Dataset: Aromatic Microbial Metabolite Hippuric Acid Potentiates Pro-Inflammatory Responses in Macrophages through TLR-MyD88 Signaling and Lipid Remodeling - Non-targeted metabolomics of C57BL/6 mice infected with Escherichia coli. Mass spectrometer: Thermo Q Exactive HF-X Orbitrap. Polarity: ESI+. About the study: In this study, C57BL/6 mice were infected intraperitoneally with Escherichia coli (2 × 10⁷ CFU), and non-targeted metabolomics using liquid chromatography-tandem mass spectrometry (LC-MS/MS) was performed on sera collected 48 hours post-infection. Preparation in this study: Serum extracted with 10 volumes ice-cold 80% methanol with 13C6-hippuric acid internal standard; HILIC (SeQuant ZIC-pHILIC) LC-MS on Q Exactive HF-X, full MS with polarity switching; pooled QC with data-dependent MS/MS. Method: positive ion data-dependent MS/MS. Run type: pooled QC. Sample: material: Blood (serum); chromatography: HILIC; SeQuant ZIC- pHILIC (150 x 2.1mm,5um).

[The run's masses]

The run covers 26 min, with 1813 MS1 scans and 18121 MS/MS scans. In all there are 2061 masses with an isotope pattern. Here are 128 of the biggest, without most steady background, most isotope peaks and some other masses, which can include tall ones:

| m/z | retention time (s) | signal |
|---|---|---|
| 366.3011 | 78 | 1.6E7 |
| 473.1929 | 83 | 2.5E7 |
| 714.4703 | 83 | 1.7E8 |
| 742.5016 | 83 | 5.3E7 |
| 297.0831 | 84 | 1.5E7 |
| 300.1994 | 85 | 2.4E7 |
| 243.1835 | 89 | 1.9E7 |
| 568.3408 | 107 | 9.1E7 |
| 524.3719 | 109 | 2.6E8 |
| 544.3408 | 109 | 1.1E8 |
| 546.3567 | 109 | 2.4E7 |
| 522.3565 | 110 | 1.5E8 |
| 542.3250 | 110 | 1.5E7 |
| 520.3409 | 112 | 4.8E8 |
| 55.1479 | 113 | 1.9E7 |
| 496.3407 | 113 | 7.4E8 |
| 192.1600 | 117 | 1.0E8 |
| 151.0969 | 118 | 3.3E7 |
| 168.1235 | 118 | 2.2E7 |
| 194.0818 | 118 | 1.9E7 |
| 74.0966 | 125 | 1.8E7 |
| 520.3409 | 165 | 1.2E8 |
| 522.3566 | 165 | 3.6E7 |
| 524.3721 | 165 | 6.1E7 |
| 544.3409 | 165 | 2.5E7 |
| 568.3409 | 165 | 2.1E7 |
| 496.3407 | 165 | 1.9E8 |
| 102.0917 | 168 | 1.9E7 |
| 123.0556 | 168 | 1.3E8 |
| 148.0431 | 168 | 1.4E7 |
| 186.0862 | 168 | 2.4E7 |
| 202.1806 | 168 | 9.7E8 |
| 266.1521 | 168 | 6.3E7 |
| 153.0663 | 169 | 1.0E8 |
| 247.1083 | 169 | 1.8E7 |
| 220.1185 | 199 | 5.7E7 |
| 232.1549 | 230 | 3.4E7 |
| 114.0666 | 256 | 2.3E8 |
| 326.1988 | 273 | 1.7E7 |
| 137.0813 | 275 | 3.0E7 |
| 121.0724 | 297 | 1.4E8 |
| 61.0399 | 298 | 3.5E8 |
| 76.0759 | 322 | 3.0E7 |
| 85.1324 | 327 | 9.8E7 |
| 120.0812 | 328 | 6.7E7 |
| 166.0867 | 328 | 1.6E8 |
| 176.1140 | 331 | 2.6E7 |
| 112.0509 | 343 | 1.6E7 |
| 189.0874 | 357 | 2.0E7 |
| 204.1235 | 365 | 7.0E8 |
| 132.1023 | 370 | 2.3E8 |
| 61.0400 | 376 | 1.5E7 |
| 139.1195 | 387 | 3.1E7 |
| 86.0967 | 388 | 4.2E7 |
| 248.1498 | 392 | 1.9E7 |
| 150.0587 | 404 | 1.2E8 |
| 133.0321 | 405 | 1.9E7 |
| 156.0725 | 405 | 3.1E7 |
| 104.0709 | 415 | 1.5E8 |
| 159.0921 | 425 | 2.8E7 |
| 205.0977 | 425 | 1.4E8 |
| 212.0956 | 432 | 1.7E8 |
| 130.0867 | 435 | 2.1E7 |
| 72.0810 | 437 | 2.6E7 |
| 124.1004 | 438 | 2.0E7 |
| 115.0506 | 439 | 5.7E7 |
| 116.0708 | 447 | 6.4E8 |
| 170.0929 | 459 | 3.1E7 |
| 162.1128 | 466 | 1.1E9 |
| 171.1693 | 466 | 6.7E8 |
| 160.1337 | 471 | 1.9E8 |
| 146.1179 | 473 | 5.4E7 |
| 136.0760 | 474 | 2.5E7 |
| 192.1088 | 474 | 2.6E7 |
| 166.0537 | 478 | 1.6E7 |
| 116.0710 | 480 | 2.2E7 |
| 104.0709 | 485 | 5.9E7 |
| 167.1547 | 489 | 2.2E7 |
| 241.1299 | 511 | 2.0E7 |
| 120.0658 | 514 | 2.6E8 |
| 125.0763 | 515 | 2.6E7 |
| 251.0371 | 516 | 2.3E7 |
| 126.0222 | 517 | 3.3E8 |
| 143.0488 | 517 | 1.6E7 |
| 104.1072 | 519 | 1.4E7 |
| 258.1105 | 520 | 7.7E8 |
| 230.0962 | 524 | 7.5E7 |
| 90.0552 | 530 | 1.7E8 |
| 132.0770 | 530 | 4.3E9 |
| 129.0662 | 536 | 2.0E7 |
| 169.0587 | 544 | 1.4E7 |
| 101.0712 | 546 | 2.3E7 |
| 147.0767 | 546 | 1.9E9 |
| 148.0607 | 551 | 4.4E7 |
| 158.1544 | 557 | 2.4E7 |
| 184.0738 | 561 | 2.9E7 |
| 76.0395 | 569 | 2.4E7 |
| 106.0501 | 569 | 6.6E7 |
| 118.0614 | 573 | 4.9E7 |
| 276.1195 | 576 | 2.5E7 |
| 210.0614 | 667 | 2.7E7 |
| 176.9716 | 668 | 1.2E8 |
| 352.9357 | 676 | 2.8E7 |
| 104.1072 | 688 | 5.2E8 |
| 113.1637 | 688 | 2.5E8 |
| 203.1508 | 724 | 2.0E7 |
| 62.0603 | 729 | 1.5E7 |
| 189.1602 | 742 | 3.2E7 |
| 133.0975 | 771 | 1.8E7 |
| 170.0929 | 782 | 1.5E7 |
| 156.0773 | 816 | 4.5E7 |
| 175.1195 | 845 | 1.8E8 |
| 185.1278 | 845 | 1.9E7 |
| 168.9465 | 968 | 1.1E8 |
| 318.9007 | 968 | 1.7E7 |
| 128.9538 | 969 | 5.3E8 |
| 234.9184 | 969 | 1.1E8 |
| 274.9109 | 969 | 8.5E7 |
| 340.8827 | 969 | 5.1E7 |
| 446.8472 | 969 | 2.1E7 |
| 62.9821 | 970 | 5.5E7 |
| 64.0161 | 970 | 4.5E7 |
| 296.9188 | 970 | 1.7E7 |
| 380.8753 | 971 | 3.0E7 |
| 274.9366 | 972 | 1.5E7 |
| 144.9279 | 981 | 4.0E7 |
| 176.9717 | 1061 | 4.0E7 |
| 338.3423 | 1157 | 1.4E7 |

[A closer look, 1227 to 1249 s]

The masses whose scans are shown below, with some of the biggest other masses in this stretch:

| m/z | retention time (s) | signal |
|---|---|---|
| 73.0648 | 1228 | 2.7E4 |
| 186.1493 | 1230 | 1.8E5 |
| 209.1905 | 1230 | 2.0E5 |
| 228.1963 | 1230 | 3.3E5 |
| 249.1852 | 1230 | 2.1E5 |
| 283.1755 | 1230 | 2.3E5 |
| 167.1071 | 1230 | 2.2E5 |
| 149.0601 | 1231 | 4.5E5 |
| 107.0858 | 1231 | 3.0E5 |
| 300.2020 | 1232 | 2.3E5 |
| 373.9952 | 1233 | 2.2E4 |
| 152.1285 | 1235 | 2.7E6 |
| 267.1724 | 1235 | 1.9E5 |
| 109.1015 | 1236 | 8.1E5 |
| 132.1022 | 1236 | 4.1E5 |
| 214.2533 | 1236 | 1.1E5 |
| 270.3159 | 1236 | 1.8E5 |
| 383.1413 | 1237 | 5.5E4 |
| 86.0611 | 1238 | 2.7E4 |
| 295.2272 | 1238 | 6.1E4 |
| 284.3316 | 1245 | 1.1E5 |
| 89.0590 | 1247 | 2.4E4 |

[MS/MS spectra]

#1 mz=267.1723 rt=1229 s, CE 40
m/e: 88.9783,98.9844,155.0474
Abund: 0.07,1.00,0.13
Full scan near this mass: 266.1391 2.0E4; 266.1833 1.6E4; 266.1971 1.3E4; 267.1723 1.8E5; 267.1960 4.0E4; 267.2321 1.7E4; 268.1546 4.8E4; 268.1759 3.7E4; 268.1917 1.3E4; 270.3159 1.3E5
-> Tributyl phosphate, CCCCOP(=O)(OCCCC)OCCCC; C12H27O4P, [M+H]+. No standard was run. Likely class: Organic phosphoric acids and derivatives.
Chance of each structure for C12H27O4P [M+H]+:
0.92 Tributyl phosphate, CCCCOP(=O)(OCCCC)OCCCC
0.08 none of these
Peaks:
98.9844 H4O4P+
155.0474 C4H12O4P+

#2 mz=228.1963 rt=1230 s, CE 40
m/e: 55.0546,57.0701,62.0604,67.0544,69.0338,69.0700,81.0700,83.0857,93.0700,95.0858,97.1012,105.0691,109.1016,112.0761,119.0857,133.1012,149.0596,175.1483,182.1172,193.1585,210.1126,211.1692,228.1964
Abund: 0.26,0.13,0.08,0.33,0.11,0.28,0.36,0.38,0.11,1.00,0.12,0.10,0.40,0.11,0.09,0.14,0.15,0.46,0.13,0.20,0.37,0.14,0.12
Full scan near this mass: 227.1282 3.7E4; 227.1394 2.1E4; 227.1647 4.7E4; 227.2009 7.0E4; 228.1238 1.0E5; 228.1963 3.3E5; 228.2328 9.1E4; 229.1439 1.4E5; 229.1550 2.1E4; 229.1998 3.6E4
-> The ion is C13H26NO2+.
Peaks:
55.0546 C4H7+
57.0701 C4H9+
62.0604 C2H8NO+
67.0544 C5H7+
69.0338 C4H5O+
69.0700 C5H9+
81.0700 C6H9+
83.0857 C6H11+
93.0700 C7H9+
95.0858 C7H11+
97.1012 C7H13+
109.1016 C8H13+
112.0761 C6H10NO+
119.0857 C9H11+
133.1012 C10H13+
175.1483 C13H19+ (2 H2O + NH3 lost)
193.1585 C13H21O+ (H2O + NH3 lost)
211.1692 C13H23O2+ (NH3 lost)
228.1964 C13H26NO2+ (precursor)

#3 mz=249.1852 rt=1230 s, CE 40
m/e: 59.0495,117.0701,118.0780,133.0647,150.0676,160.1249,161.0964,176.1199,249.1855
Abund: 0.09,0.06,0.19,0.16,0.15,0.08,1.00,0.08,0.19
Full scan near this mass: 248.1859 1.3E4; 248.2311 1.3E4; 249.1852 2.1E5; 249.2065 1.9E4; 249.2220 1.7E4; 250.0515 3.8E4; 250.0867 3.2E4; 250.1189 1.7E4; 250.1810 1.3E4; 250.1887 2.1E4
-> The ion is C16H25O2+.
Peaks:
59.0495 C3H7O+
117.0701 C9H9+
118.0780 C9H10+•
133.0647 C9H9O+
150.0676 C9H10O2+•
161.0964 C11H13O+ (C5H12O lost)
249.1855 C16H25O2+ (precursor)

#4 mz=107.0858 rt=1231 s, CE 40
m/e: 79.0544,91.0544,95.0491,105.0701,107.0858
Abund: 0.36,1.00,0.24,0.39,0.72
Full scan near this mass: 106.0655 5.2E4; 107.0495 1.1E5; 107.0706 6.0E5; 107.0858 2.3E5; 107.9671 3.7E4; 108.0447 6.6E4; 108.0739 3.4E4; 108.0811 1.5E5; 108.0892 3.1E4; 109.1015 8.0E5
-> The ion is C8H11+.
Chance of each structure for C8H12O [M+H-H2O]+:
0.07 2,5-dimethylcyclohexa-2,4-dien-1-ol, CC1=CC=C(C)C(O)C1
0.06 1,5-dimethylcyclohexa-2,4-dien-1-ol, CC1=CC=CC(C)(O)C1
0.05 1,4-dimethylcyclohexa-2,4-dien-1-ol, CC1=CCC(C)(O)C=C1
0.82 none of these
Peaks:
79.0544 C6H7+ (C2H4 lost)
91.0544 C7H7+ (CH4 lost)
107.0858 C8H11+ (precursor)

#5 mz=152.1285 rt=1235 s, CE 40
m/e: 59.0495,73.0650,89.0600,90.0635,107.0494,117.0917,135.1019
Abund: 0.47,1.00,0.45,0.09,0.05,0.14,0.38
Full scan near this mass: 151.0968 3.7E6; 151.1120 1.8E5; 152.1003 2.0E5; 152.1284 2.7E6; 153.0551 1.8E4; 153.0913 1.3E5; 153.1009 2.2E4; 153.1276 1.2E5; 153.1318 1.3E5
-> Likely formula C6H14O3 ([M+NH4]+, ion C6H18NO3+). Likely class: Organooxygen compounds.
Chance of each structure for C6H14O3 [M+NH4]+:
0.60 2-(2-Ethoxyethoxy)ethanol, CCOCCOCCO
0.40 none of these
Peaks:
59.0495 C3H7O+
73.0650 C4H9O+
89.0600 C4H9O2+
117.0917 C6H13O2+ (H2O + NH3 lost)
135.1019 C6H15O3+ (NH3 lost)

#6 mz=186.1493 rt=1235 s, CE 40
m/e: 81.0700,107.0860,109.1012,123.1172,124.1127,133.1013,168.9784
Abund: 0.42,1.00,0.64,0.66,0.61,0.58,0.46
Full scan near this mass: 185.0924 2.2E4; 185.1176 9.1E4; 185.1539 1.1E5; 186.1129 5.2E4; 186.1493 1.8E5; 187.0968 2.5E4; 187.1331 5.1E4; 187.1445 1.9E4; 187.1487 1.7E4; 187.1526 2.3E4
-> The ion is C10H20NO2+.
Peaks:
81.0700 C6H9+
107.0860 C8H11+
109.1012 C8H13+ (C2H7NO2 lost)
123.1172 C9H15+ (CH5NO2 lost)
124.1127 C8H14N+ (C2H6O2 lost)
133.1013 C10H13+ (2 H2O + NH3 lost)

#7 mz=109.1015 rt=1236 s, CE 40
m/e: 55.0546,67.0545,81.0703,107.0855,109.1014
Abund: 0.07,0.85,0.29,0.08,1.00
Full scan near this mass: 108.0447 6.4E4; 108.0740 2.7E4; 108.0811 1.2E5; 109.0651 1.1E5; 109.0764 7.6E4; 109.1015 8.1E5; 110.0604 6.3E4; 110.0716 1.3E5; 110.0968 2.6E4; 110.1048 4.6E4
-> The ion is C8H13+.
Peaks:
55.0546 C4H7+ (C4H6 lost)
67.0545 C5H7+ (C3H6 lost)
81.0703 C6H9+ (C2H4 lost)
109.1014 C8H13+ (precursor)

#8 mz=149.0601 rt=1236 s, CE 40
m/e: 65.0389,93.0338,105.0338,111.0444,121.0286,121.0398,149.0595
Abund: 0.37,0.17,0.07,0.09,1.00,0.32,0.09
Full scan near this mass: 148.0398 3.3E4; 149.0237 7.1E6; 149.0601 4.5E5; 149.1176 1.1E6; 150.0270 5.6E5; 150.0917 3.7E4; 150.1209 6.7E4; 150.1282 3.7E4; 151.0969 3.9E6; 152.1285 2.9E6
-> The ion is C9H9O2+.
Chance of each structure for C9H10O3 [M+H-H2O]+:
0.23 Ethyl salicylate, CCOC(=O)c1ccccc1O
0.03 2-Ethoxybenzoic acid, CCOc1ccccc1C(=O)O
0.74 none of these
Peaks:
65.0389 C5H5+ (C4H4O2 lost)
93.0338 C6H5O+ (C3H4O lost)
105.0338 C7H5O+ (C2H4O lost)
111.0444 C6H7O2+ (C3H2 lost)
121.0286 C7H5O2+ (C2H4 lost)
149.0595 C9H9O2+ (precursor)

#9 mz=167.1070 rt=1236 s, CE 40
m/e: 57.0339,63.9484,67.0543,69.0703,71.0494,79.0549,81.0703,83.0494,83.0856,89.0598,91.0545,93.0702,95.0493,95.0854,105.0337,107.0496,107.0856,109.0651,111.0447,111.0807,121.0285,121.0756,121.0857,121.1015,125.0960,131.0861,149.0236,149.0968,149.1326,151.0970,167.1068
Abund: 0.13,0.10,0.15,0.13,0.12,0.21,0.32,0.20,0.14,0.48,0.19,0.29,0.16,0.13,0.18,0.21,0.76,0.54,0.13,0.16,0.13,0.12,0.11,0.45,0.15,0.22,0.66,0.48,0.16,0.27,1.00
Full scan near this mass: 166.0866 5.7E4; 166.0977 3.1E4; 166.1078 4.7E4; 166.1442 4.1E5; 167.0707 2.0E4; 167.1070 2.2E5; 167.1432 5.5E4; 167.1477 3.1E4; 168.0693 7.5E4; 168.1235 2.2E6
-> Likely formula C10H14O2 ([M+H]+, ion C10H15O2+).
Peaks:
57.0339 C3H5O+
67.0543 C5H7+
69.0703 C5H9+ (C5H6O2 lost)
71.0494 C4H7O+ (C6H8O lost)
79.0549 C6H7+ (C4H8O2 lost)
81.0703 C6H9+ (C4H6O2 lost)
83.0494 C5H7O+ (C5H8O lost)
83.0856 C6H11+ (C4H4O2 lost)
91.0545 C7H7+ (C3H8O2 lost)
93.0702 C7H9+ (C3H6O2 lost)
95.0493 C6H7O+ (C4H8O lost)
95.0854 C7H11+ (C3H4O2 lost)
105.0337 C7H5O+
107.0496 C7H7O+ (C3H8O lost)
107.0856 C8H11+ (C2H4O2 lost)
109.0651 C7H9O+ (C3H6O lost)
111.0447 C6H7O2+ (C4H8 lost)
111.0807 C7H11O+ (C3H4O lost)
121.1015 C9H13+ (CH2O2 lost)
125.0960 C8H13O+ (C2H2O lost)
131.0861 C10H11+ (2 H2O lost)
149.0968 C10H13O+ (H2O lost)
167.1068 C10H15O2+ (precursor)

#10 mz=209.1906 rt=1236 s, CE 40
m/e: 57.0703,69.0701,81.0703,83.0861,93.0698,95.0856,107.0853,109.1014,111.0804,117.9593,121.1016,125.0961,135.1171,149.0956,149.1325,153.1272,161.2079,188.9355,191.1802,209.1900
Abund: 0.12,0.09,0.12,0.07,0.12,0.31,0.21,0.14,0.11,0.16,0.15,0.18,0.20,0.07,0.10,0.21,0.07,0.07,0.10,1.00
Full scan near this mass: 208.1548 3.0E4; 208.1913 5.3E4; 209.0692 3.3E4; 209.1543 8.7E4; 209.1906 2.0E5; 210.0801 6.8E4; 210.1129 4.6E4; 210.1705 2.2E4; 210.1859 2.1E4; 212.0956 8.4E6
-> The ion is C14H25O+.
Peaks:
57.0703 C4H9+
69.0701 C5H9+
81.0703 C6H9+
83.0861 C6H11+
93.0698 C7H9+
95.0856 C7H11+
107.0853 C8H11+
109.1014 C8H13+
111.0804 C7H11O+ (C7H14 lost)
121.1016 C9H13+ (C5H12O lost)
125.0961 C8H13O+ (C6H12 lost)
135.1171 C10H15+ (C4H10O lost)
149.1325 C11H17+ (C3H8O lost)
153.1272 C10H17O+ (C4H8 lost)
191.1802 C14H23+ (H2O lost)
209.1900 C14H25O+ (precursor)

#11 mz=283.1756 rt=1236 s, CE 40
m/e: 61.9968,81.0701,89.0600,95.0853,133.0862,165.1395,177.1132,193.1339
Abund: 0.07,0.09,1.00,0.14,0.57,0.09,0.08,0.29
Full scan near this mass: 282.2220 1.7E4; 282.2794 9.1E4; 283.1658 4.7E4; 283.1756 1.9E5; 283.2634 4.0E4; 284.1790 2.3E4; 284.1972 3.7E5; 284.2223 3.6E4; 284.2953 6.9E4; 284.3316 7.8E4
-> Hexaethylene glycol, OCCOCCOCCOCCOCCOCCO; C12H26O7, [M+H]+. No standard was run.
Chance of each structure for C12H26O7 [M+H]+:
0.98 Hexaethylene glycol, OCCOCCOCCOCCOCCOCCO
0.02 none of these
Peaks:
81.0701 C6H9+
89.0600 C4H9O2+ (piece *CCOCCO)
95.0853 C7H11+
133.0862 C6H13O3+ (piece *CCOCCOCCO)
177.1132 C8H17O4+ (piece *CCOCCOCCOCCO)

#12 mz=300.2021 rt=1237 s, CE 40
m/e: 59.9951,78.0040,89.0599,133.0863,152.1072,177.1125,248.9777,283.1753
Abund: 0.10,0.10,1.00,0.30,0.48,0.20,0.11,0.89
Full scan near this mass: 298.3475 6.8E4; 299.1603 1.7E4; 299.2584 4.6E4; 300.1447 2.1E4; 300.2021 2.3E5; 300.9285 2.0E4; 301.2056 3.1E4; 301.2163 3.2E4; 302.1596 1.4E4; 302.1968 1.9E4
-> The ion is C12H30NO7+. Likely class: Organooxygen compounds.
Peaks:
89.0599 C4H9O2+
133.0863 C6H13O3+
152.1072 C9H14NO+
283.1753 C12H27O7+ (NH3 lost)

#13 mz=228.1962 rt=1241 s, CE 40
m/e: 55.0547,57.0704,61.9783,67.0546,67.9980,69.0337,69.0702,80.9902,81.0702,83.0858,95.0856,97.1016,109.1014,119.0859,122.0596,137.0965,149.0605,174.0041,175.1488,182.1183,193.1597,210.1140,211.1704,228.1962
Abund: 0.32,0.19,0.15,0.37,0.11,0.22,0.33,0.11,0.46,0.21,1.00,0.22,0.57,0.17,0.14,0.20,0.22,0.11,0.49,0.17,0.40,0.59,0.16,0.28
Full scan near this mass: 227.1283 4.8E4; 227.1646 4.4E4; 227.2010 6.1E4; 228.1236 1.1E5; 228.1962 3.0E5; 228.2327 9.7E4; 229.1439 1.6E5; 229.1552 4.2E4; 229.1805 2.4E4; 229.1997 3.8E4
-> The ion is C13H26NO2+.
Peaks:
55.0547 C4H7+
57.0704 C4H9+
67.0546 C5H7+
69.0337 C4H5O+
69.0702 C5H9+
81.0702 C6H9+
83.0858 C6H11+
95.0856 C7H11+
97.1016 C7H13+
109.1014 C8H13+
119.0859 C9H11+
175.1488 C13H19+ (2 H2O + NH3 lost)
193.1597 C13H21O+ (H2O + NH3 lost)
211.1704 C13H23O2+ (NH3 lost)
228.1962 C13H26NO2+ (precursor)

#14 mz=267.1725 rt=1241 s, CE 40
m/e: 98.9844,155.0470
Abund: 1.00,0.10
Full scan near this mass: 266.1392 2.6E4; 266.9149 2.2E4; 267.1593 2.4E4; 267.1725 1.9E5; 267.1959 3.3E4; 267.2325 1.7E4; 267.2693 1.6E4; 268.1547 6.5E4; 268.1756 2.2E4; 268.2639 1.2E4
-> Tributyl phosphate, CCCCOP(=O)(OCCCC)OCCCC; C12H27O4P, [M+H]+. No standard was run.
Chance of each structure for C12H27O4P [M+H]+:
0.91 Tributyl phosphate, CCCCOP(=O)(OCCCC)OCCCC
0.09 none of these
Peaks:
98.9844 H4O4P+
155.0470 C4H12O4P+

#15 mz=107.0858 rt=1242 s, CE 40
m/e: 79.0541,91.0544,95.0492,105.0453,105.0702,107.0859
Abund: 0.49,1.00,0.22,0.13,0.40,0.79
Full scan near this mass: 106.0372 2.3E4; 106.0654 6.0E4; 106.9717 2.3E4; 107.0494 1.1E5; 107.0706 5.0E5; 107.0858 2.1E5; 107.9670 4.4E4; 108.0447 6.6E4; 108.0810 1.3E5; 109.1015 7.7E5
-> The ion is C8H11+.
Chance of each structure for C8H12O [M+H-H2O]+:
0.07 2,5-dimethylcyclohexa-2,4-dien-1-ol, CC1=CC=C(C)C(O)C1
0.06 1,5-dimethylcyclohexa-2,4-dien-1-ol, CC1=CC=CC(C)(O)C1
0.05 1,4-dimethylcyclohexa-2,4-dien-1-ol, CC1=CCC(C)(O)C=C1
0.82 none of these
Peaks:
79.0541 C6H7+ (C2H4 lost)
91.0544 C7H7+ (CH4 lost)
107.0859 C8H11+ (precursor)

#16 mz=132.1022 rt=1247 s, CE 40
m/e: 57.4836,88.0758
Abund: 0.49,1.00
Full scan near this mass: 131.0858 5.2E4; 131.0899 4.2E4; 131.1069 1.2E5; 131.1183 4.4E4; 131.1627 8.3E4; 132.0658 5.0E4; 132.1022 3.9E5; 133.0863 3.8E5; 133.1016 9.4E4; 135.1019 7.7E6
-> The ion is C6H14NO2+. A better scan would help confirm this.
Peaks:
88.0758 C4H10NO+ (C2H4O lost)

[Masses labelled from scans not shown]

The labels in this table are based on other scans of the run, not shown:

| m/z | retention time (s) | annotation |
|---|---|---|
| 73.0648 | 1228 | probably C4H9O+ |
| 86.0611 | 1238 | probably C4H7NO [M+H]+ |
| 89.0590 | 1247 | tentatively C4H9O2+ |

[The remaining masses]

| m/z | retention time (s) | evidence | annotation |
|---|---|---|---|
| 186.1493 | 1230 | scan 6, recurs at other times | C10H20NO2+ (perhaps background, or a peak's tail) |
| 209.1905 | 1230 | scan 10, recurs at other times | C14H25O+ (perhaps background, or a peak's tail) |
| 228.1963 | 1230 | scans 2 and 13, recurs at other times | C13H26NO2+ (perhaps background, or a peak's tail) |
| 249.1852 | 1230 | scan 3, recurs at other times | C16H25O2+ (perhaps background, or a peak's tail) |
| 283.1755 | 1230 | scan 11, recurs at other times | Hexaethylene glycol, C12H26O7 [M+H]+, usually a lab contaminant (perhaps background, or a peak's tail) |
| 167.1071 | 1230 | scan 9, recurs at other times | probably C10H14O2 [M+H]+ (perhaps background, or a peak's tail) |
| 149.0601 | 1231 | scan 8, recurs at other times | C9H9O2+ (perhaps background, or a peak's tail) |
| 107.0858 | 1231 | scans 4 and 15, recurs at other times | C8H11+ (perhaps background, or a peak's tail) |
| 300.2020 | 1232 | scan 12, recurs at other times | C12H30NO7+ (perhaps background, or a peak's tail) |
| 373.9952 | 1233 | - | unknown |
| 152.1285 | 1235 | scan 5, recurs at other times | probably C6H14O3 [M+NH4]+ (perhaps background, or a peak's tail) |
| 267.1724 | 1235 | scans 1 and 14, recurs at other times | Tributyl phosphate, C12H27O4P [M+H]+, usually a lab contaminant (perhaps background, or a peak's tail) |
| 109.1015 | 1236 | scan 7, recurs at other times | C8H13+ (perhaps background, or a peak's tail) |
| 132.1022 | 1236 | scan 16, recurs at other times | probably C6H14NO2+ (perhaps background, or a peak's tail) |
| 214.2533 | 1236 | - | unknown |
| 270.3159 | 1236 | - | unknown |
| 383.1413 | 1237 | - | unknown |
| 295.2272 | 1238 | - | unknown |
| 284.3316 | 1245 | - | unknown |